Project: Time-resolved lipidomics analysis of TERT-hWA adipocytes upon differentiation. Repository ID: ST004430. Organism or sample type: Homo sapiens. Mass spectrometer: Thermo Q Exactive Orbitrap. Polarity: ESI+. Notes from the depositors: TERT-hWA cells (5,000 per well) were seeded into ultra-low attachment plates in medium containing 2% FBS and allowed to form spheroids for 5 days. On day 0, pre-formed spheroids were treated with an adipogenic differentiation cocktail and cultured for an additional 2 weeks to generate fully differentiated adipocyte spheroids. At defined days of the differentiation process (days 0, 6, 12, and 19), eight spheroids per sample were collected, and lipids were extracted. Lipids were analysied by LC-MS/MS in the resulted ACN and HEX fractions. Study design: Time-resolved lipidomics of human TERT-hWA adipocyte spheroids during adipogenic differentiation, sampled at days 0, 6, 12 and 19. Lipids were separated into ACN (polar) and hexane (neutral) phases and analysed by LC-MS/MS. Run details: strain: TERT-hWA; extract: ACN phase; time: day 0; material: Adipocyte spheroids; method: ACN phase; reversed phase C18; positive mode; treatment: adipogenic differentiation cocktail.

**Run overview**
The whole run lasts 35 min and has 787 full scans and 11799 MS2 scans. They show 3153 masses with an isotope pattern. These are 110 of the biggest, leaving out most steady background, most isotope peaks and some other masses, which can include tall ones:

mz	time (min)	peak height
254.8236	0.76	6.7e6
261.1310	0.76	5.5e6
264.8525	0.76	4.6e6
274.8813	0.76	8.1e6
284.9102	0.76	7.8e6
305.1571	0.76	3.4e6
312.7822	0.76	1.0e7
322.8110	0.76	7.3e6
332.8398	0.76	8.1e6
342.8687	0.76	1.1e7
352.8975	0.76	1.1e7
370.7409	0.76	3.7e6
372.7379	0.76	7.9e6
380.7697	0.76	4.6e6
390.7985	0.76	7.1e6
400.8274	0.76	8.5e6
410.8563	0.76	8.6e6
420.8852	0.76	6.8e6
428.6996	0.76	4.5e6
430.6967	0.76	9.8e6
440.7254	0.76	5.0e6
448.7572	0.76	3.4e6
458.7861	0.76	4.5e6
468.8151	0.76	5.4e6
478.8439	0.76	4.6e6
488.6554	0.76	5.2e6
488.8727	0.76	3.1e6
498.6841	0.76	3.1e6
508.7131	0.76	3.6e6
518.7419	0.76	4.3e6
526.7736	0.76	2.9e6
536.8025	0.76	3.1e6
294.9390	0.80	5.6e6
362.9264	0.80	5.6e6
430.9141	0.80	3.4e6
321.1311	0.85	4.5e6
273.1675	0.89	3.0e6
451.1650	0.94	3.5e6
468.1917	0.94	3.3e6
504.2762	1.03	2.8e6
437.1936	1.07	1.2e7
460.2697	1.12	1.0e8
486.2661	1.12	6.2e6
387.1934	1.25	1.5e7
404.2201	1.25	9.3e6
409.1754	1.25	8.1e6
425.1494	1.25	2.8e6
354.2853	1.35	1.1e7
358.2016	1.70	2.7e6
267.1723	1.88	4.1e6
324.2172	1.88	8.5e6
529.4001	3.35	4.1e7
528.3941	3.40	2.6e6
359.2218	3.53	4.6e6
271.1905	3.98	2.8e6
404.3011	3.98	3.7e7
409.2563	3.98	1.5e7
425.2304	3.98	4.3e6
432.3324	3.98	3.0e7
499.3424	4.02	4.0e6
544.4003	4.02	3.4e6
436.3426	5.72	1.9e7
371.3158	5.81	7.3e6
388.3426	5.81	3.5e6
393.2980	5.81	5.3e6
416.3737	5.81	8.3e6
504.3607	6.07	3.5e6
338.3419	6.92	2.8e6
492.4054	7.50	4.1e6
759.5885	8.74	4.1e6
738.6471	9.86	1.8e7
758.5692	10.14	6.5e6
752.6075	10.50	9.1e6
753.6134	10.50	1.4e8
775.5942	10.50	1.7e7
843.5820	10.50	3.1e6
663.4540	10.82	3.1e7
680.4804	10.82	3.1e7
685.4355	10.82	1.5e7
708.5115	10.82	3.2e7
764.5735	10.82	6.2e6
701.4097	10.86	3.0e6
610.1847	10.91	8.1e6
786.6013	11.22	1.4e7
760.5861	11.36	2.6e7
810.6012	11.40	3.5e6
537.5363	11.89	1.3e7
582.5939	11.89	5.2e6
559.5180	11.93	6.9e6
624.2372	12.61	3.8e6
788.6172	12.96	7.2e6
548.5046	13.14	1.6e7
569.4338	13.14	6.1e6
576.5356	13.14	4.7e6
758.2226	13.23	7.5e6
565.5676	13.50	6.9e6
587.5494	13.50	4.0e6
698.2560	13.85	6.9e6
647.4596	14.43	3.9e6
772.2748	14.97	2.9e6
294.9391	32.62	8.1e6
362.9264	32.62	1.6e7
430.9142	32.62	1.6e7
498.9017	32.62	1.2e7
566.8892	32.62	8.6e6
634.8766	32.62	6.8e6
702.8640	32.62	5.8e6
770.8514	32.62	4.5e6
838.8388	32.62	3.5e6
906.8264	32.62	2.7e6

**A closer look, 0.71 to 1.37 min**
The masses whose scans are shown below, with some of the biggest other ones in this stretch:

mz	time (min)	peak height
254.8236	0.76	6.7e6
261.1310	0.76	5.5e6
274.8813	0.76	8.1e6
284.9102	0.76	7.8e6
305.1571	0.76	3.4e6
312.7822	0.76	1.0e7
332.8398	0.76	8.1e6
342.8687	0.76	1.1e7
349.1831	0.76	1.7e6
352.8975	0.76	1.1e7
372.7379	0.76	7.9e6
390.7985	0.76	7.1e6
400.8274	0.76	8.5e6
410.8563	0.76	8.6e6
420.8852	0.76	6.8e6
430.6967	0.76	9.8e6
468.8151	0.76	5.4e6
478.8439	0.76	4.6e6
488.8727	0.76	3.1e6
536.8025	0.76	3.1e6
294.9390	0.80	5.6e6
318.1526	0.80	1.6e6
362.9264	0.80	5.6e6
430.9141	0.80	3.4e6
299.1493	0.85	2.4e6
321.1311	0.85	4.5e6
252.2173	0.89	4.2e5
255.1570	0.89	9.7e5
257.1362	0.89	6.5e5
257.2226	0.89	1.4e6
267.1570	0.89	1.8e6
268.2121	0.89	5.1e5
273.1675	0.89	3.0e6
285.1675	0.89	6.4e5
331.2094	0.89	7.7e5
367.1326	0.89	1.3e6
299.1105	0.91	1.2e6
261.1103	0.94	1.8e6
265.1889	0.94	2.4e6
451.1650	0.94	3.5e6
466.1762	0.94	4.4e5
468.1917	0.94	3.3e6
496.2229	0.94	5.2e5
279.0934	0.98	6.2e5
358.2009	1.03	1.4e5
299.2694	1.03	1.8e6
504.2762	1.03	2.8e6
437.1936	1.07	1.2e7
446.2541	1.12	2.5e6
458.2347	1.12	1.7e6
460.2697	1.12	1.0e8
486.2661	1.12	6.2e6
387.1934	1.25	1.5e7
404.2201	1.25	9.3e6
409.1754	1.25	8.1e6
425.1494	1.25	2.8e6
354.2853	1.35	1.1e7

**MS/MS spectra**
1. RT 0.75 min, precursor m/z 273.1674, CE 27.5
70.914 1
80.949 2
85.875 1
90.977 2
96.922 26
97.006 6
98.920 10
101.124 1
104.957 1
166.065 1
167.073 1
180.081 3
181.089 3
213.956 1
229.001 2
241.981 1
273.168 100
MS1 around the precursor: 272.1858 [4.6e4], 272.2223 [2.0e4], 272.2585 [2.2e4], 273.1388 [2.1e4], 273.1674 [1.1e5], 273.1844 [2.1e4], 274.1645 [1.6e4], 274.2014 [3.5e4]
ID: Ion formula C12H26NaO5+; adduct and structure open. This ion alone may not settle the call.

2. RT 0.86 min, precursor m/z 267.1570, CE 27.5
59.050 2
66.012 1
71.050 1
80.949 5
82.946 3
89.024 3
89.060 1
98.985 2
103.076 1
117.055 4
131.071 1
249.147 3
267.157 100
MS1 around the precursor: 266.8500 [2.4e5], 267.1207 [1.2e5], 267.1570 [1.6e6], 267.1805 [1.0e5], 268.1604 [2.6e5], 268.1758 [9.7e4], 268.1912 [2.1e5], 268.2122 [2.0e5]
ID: Ion formula probably C13H24NaO4+.
Peak assignments: 59.050 C3H7O+ | 71.050 C4H7O+ (C9H17NaO3 lost) | 89.024 C3H5O3+ (C10H19NaO lost) | 89.060 C4H9O2+ (C9H15NaO2 lost) | 103.076 C5H11O2+ (C8H13NaO2 lost) | 117.055 C5H9O3+ (C8H15NaO lost) | 131.071 C6H11O3+ (C7H13NaO lost) | 249.147 C13H22NaO3+ (H2O lost) | 267.157 precursor

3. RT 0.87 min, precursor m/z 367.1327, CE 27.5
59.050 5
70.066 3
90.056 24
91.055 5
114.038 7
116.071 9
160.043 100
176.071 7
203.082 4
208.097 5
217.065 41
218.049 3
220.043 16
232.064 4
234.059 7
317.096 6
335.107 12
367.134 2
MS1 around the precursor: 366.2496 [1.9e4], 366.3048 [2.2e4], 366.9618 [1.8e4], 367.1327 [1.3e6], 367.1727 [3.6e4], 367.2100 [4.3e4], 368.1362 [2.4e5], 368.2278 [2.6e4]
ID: [M+H]+ of C17H22N2O5S, probably COC(=O)C(NC(=O)Cc1ccccc1)C1NC(C(=O)O)C(C)(C)S1. Class: Carboxylic acids and derivatives.
Candidates for C17H22N2O5S [M+H]+, with the chance of each: COC(=O)C(NC(=O)Cc1ccccc1)C1NC(C(=O)O)C(C)(C)S1, p=72% | something else, p=28%
Peak assignments: 59.050 C3H7O+ | 90.056 C3H8NO2+ | 91.055 C7H7+ benzyl/tropylium | 114.038 C5H8NS+ | 116.071 C5H10NO2+ | 160.043 C6H10NO2S+ (piece *C1NC(C(=O)O)C(C)(C)S1) | 176.071 C10H10NO2+ (C7H13NO3S lost) | 208.097 C11H14NO3+ (piece *C(NC(=O)Cc1ccccc1)C(=O)OC) | 220.043 C11H10NO2S+ (C6H13NO3 lost) | 232.064 C9H14NO4S+ (piece *C(C(=O)OC)C1NC(C(=O)O)C(C)(C)S1) | 234.059 C12H12NO2S+ (C5H11NO3 lost) | 317.096 C16H17N2O3S+ | 335.107 C16H19N2O4S+ (CH4O lost) | 367.134 precursor

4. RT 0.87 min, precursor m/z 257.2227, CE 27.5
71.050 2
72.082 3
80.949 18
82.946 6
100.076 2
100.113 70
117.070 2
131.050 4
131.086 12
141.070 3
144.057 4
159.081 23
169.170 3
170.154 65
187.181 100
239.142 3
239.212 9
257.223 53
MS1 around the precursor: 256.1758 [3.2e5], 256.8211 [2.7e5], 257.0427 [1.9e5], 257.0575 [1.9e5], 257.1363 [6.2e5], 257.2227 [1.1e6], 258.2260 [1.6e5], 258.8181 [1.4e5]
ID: C14H29N2O2+; most likely C14H28N2O2 as [M+H]+. No structure assigned. The spectrum may be mixed.
Peak assignments: 100.113 C6H14N+ (C8H15NO2 lost) | 131.086 C10H11+ | 170.154 C10H20NO+ (C4H9NO lost) | 187.181 C10H23N2O+ (C4H6O lost) | 239.212 C14H27N2O+ (H2O lost) | 257.223 precursor

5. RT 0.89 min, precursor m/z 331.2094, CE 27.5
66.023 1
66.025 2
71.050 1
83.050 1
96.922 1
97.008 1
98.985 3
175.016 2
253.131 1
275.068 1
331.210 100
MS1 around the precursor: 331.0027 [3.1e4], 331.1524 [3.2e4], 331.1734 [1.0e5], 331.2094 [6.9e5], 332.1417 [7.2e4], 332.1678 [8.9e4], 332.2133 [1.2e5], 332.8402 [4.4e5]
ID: Ion formula C15H32NaO6+; adduct and structure open. This ion alone may not settle the call.

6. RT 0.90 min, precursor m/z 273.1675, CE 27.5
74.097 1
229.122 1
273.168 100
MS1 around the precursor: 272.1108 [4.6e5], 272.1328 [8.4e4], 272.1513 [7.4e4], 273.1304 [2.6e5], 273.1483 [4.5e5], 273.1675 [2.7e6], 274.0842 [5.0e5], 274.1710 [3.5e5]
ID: Ion formula C12H26NaO5+; adduct and structure open. This ion alone may not settle the call.

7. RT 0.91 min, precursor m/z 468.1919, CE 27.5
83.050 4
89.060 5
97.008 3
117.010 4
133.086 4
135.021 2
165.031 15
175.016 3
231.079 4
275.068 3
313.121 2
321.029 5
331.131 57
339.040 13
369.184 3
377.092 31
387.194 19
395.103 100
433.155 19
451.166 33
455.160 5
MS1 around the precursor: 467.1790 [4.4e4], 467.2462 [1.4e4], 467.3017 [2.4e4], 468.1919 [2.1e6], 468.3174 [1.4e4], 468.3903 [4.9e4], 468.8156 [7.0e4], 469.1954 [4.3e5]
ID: Neutral losses: NH3 to 451.166, H2O + NH3 to 433.155. By mass alone: 89.060 C4H9O2+.

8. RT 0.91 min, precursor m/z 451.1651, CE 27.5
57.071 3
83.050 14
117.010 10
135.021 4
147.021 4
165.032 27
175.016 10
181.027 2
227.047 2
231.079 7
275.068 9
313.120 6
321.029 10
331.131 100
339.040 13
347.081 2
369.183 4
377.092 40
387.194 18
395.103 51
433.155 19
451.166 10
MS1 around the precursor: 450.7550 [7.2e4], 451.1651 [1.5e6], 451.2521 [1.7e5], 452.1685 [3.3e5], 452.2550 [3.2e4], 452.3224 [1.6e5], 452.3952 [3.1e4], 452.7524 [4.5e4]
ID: Neutral losses: H2O to 433.155, C4H8 to 395.103. Formula candidates: C19H33O8P2+ 0.89. If right, neutral C19H32O8P2, [M+H]+. Under C19H33O8P2+: fragments: 433.155 C19H31O7P2+, 395.103 C15H25O8P2+, 377.092 C15H23O7P2+, 339.040 C11H17O8P2+, 321.029 C11H15O7P2+, 313.120 C15H22O5P+, 231.079 C10H16O4P+, 175.016 C6H8O4P+, 165.032 C5H10O4P+, 135.021 C4H8O3P+, 83.050 C5H7O+.

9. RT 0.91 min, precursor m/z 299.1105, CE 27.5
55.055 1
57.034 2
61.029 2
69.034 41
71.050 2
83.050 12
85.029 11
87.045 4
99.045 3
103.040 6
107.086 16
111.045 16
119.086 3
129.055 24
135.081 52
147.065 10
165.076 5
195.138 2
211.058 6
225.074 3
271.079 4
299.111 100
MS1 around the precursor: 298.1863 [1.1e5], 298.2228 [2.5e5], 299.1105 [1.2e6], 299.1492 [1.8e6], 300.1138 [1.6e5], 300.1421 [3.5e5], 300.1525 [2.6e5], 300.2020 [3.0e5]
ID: C12H20NaO7+; most likely C12H20O7 as [M+Na]+. No structure assigned. The spectrum may be mixed.
Candidates for C12H20O7 [M+Na]+, with the chance of each: 3R-[3R-(3R-Hydroxybutyryloxy)-butyryloxy)buteric acid, CC(O)CC(=O)OC(C)CC(=O)OC(C)CC(=O)O, p=49% | something else, p=51%
Peak assignments: 69.034 C4H5O+ | 83.050 C5H7O+ | 85.029 C4H5O2+ | 87.045 C4H7O2+ | 99.045 C5H7O2+ | 103.040 C4H7O3+ (C8H13NaO4 lost) | 107.086 C8H11+ (C4H9NaO7 lost) | 111.045 C6H7O2+ (C6H13NaO5 lost) | 119.086 C9H11+ | 129.055 C6H9O3+ (C6H11NaO4 lost) | 135.081 C9H11O+ | 147.065 C6H11O4+ (C6H9NaO3 lost) | 165.076 C6H13O5+ (C6H7NaO2 lost) | 211.058 C8H12NaO5+ (C4H8O2 lost) | 225.074 C9H14NaO5+ (C3H6O2 lost) | 271.079 C10H16NaO7+ (C2H4 lost) | 299.111 precursor

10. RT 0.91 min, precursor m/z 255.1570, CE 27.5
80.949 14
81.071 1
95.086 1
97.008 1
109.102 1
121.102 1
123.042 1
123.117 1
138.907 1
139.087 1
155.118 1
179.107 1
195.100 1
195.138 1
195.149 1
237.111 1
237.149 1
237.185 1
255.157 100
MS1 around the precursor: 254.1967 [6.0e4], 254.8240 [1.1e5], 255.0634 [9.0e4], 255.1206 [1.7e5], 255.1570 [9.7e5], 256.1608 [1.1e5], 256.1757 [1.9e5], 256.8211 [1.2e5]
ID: No annotation.

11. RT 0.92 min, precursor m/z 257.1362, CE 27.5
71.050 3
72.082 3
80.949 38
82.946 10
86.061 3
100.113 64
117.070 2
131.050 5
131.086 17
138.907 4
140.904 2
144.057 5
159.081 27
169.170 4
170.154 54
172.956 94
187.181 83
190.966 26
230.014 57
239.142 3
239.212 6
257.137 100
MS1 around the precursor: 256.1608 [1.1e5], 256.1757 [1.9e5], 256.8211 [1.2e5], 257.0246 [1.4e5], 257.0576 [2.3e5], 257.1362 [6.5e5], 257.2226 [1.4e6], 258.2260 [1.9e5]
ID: By mass alone: 131.086 C10H11+, 100.113 C6H14N+. The spectrum may be mixed.

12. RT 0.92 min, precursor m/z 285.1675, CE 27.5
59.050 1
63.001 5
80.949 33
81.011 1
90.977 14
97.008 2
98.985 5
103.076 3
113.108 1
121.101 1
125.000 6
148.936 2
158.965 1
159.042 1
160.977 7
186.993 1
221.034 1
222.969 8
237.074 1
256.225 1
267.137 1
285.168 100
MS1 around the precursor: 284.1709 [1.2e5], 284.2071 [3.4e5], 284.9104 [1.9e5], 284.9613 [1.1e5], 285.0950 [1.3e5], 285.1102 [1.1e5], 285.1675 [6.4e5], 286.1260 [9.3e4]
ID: Ion formula probably C13H26NaO5+. This ion alone may not settle the call. The spectrum may be mixed.

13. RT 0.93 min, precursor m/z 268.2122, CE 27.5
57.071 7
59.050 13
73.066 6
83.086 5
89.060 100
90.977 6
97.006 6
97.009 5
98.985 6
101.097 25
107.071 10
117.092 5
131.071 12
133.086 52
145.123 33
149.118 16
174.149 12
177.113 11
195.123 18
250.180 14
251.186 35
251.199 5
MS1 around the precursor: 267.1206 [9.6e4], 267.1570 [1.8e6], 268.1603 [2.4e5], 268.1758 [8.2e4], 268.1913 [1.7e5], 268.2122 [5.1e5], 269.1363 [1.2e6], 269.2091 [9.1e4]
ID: [M+NH4]+ of C12H26O5, probably Tetraethyleneglycol monobutyl ether, CCCCOCCOCCOCCOCCO. The spectrum may be mixed.
Candidates for C12H26O5 [M+NH4]+, with the chance of each: Tetraethyleneglycol monobutyl ether, CCCCOCCOCCOCCOCCO, p=87% | something else, p=13%
Peak assignments: 57.071 C4H9+ (piece *CCCC) | 59.050 C3H7O+ | 73.066 C4H9O+ (piece *OCCCC) | 83.086 C6H11+ | 89.060 C4H9O2+ (piece *CCOCCO) | 101.097 C6H13O+ (piece *CCOCCCC) | 107.071 C4H11O3+ (piece *OCCOCCO) | 117.092 C6H13O2+ (piece *OCCOCCCC) | 131.071 C6H11O3+ | 133.086 C6H13O3+ (piece *CCOCCOCCO) | 145.123 C8H17O2+ (piece *CCOCCOCCCC) | 149.118 C7H17O3+ (C5H13NO2 lost) | 174.149 C9H20NO2+ | 195.123 C8H19O5+ (piece *OCCOCCOCCOCCO) | 251.186 C12H27O5+ (NH3 lost)

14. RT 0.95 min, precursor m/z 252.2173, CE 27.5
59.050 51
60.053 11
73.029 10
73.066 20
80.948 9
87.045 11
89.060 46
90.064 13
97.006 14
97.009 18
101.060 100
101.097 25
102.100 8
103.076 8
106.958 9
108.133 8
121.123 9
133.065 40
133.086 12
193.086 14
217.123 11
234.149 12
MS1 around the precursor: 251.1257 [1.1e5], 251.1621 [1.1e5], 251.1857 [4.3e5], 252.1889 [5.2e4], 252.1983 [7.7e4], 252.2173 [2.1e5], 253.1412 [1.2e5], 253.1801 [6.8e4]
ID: C12H30NO4+; most likely C12H26O4 as [M+NH4]+. No structure assigned. This scan alone may not settle the call. The spectrum may be mixed.
Peak assignments: 59.050 C3H7O+ | 73.029 C3H5O2+ | 73.066 C4H9O+ | 87.045 C4H7O2+ | 89.060 C4H9O2+ | 101.060 C5H9O2+ | 101.097 C6H13O+ | 103.076 C5H11O2+ | 133.086 C6H13O3+

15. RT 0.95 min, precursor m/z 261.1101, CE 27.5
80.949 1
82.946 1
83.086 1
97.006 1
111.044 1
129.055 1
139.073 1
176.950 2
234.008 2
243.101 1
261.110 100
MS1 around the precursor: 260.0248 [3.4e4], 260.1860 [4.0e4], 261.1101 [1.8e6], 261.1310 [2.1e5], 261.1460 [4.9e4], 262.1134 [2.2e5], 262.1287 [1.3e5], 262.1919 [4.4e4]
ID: By mass alone: 129.055 C6H9O3+, 111.044 C6H7O2+.

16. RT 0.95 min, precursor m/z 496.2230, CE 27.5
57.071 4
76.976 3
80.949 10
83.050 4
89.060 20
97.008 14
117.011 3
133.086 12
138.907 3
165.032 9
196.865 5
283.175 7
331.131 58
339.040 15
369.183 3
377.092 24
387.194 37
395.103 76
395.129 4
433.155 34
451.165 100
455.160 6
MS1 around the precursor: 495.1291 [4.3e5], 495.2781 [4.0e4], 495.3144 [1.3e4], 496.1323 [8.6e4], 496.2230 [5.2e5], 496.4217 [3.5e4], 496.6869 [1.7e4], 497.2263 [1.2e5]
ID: Neutral losses: C2H7N to 451.165. Formula candidates: C21H40NO8P2+ 0.59. Under C21H40NO8P2+: fragments: 451.165 C19H33O8P2+, 433.155 C19H31O7P2+, 395.103 C15H25O8P2+, 339.040 C11H17O8P2+, 165.032 C5H10O4P+, 133.086 C6H13O3+, 89.060 C4H9O2+, 83.050 C5H7O+.

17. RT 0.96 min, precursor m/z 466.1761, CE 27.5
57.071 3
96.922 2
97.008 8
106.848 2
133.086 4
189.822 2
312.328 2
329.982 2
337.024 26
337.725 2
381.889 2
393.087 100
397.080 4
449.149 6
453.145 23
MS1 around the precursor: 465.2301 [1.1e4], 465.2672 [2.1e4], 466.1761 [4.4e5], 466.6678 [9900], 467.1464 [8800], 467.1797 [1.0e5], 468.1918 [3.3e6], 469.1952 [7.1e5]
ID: Formula candidates: C19H34NO8P2+ 0.36.

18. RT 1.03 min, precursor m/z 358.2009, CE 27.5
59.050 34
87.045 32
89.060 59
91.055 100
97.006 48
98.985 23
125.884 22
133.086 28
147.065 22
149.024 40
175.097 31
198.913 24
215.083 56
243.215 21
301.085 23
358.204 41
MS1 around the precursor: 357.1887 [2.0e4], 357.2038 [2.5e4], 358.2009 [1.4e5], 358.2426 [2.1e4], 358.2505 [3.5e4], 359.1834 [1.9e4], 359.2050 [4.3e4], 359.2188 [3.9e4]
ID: Ion formula probably C21H28NO4+. This scan alone may not settle the call.
Peak assignments: 59.050 C3H7O+ | 87.045 C4H7O2+ | 91.055 C7H7+ | 147.065 C6H11O4+ | 149.024 C8H5O3+ | 175.097 C8H15O4+ (C13H13N lost) | 358.204 precursor

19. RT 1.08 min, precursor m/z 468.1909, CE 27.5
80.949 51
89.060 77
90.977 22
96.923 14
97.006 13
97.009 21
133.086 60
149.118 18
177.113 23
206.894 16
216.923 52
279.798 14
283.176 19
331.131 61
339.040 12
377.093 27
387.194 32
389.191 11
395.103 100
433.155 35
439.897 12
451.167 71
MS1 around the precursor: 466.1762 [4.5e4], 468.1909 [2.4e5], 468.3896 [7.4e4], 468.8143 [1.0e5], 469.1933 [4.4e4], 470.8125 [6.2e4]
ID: Neutral losses: H2O + NH3 to 433.155. By mass alone: 149.118 C7H17O3+, 133.086 C6H13O3+, 89.060 C4H9O2+. Often a marker: 133.086 (polyethylene glycol unit), 89.060 (polyethylene glycol unit); isomers are possible.

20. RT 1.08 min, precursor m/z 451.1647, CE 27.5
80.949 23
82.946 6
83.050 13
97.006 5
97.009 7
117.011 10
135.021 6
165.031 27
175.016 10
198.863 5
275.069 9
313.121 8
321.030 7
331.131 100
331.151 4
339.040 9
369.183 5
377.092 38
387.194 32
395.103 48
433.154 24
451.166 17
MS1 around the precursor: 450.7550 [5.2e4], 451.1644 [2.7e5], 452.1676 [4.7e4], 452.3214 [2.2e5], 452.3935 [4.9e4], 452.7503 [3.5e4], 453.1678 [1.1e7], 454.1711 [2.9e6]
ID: Neutral losses: H2O to 433.154, C4H8 to 395.103. By mass alone: 83.050 C5H7O+.

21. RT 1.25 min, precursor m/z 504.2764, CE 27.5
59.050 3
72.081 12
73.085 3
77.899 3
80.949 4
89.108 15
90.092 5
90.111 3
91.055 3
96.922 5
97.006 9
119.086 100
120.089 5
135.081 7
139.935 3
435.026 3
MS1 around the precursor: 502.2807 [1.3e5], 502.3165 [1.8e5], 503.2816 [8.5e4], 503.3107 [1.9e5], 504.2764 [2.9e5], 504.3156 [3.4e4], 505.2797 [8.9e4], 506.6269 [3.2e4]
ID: By mass alone: 135.081 C9H11O+, 119.086 C9H11+, 90.092 C4H12NO+, 89.108 C4H13N2+.

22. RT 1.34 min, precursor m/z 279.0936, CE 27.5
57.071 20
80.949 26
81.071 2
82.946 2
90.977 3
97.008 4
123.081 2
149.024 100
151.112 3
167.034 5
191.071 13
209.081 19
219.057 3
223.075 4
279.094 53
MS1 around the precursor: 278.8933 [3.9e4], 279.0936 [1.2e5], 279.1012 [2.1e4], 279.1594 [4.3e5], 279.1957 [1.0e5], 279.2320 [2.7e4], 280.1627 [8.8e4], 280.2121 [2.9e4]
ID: Ion formula probably C18H16OP+. This scan alone may not settle the call. Some main peaks are unassigned, so the spectrum may be mixed. The spectrum may be mixed.

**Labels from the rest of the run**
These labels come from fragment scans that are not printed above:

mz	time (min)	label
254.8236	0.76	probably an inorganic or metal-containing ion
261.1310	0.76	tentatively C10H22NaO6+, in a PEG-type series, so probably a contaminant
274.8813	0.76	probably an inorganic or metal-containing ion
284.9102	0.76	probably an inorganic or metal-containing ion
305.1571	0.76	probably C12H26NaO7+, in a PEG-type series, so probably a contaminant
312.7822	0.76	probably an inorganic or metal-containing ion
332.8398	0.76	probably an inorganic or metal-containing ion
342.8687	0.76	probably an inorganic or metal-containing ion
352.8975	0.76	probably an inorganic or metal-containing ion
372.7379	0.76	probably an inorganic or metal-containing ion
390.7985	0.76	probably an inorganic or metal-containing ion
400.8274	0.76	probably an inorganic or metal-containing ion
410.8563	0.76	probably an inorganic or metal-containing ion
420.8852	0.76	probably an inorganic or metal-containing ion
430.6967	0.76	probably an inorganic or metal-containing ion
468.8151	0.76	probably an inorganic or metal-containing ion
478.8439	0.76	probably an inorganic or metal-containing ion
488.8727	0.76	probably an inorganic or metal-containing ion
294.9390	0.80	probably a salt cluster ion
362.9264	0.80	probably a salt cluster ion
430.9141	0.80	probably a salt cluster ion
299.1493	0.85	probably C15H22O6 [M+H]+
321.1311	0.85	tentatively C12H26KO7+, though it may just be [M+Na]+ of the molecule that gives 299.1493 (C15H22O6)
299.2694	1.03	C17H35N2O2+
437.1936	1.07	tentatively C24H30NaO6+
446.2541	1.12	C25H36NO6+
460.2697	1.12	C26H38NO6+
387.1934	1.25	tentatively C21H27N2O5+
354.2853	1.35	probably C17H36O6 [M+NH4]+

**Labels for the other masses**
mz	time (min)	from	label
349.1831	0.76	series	probably a PEG-type polymer or detergent, one of a series 44.026 Da apart in neutral mass
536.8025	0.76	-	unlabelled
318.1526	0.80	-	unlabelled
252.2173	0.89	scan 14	probably C12H26O4 [M+NH4]+ (the spectrum may be mixed)
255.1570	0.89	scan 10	unlabelled
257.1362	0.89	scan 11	unlabelled
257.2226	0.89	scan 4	probably C14H28N2O2 [M+H]+ (the spectrum may be mixed)
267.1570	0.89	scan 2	tentatively C13H24NaO4+
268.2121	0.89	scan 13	likely Tetraethyleneglycol monobutyl ether, C12H26O5 [M+NH4]+ (the spectrum may be mixed), usually a lab contaminant
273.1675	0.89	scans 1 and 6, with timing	probably [M+Na]+ of the molecule that gives 268.2121 (likely Tetraethyleneglycol monobutyl ether), usually a lab contaminant
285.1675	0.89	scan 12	tentatively C13H26NaO5+ (the spectrum may be mixed)
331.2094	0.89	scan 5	probably C15H32NaO6+
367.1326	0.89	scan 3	likely COC(=O)C(NC(=O)Cc1ccccc1)C1NC(C(=O)O)C(C)(C)S1, C17H22N2O5S [M+H]+
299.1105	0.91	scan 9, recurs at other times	probably C12H20O7 [M+Na]+ (the spectrum may be mixed) (perhaps background, or a peak's tail)
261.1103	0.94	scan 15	unlabelled
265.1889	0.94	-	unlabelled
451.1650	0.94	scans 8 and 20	unlabelled
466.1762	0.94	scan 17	unlabelled
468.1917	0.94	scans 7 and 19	unlabelled
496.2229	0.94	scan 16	unlabelled
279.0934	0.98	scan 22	tentatively C18H16OP+ (the spectrum may be mixed)
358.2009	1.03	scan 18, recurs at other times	tentatively C21H28NO4+ (perhaps background, or a peak's tail)
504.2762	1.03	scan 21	unlabelled
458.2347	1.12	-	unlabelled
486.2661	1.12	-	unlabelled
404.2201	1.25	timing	probably [M+NH4]+ of the molecule that gives 387.1934 (tentatively C21H26N2O5)
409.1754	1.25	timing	probably [M+Na]+ of the molecule that gives 387.1934 (tentatively C21H26N2O5)
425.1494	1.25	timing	probably [M+K]+ of the molecule that gives 387.1934 (tentatively C21H26N2O5)

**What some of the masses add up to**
- At 0.89 min, 2 masses probably come from one molecule, likely Tetraethyleneglycol monobutyl ether (C12H26O5), usually a lab contaminant: 268.2121 [M+NH4]+ and 273.1675 [M+Na]+.
- At 1.25 min, 4 masses probably come from one molecule, C21H26N2O5: 387.1934 [M+H]+, 409.1754 [M+Na]+, 404.2201 [M+NH4]+ and 425.1494 [M+K]+.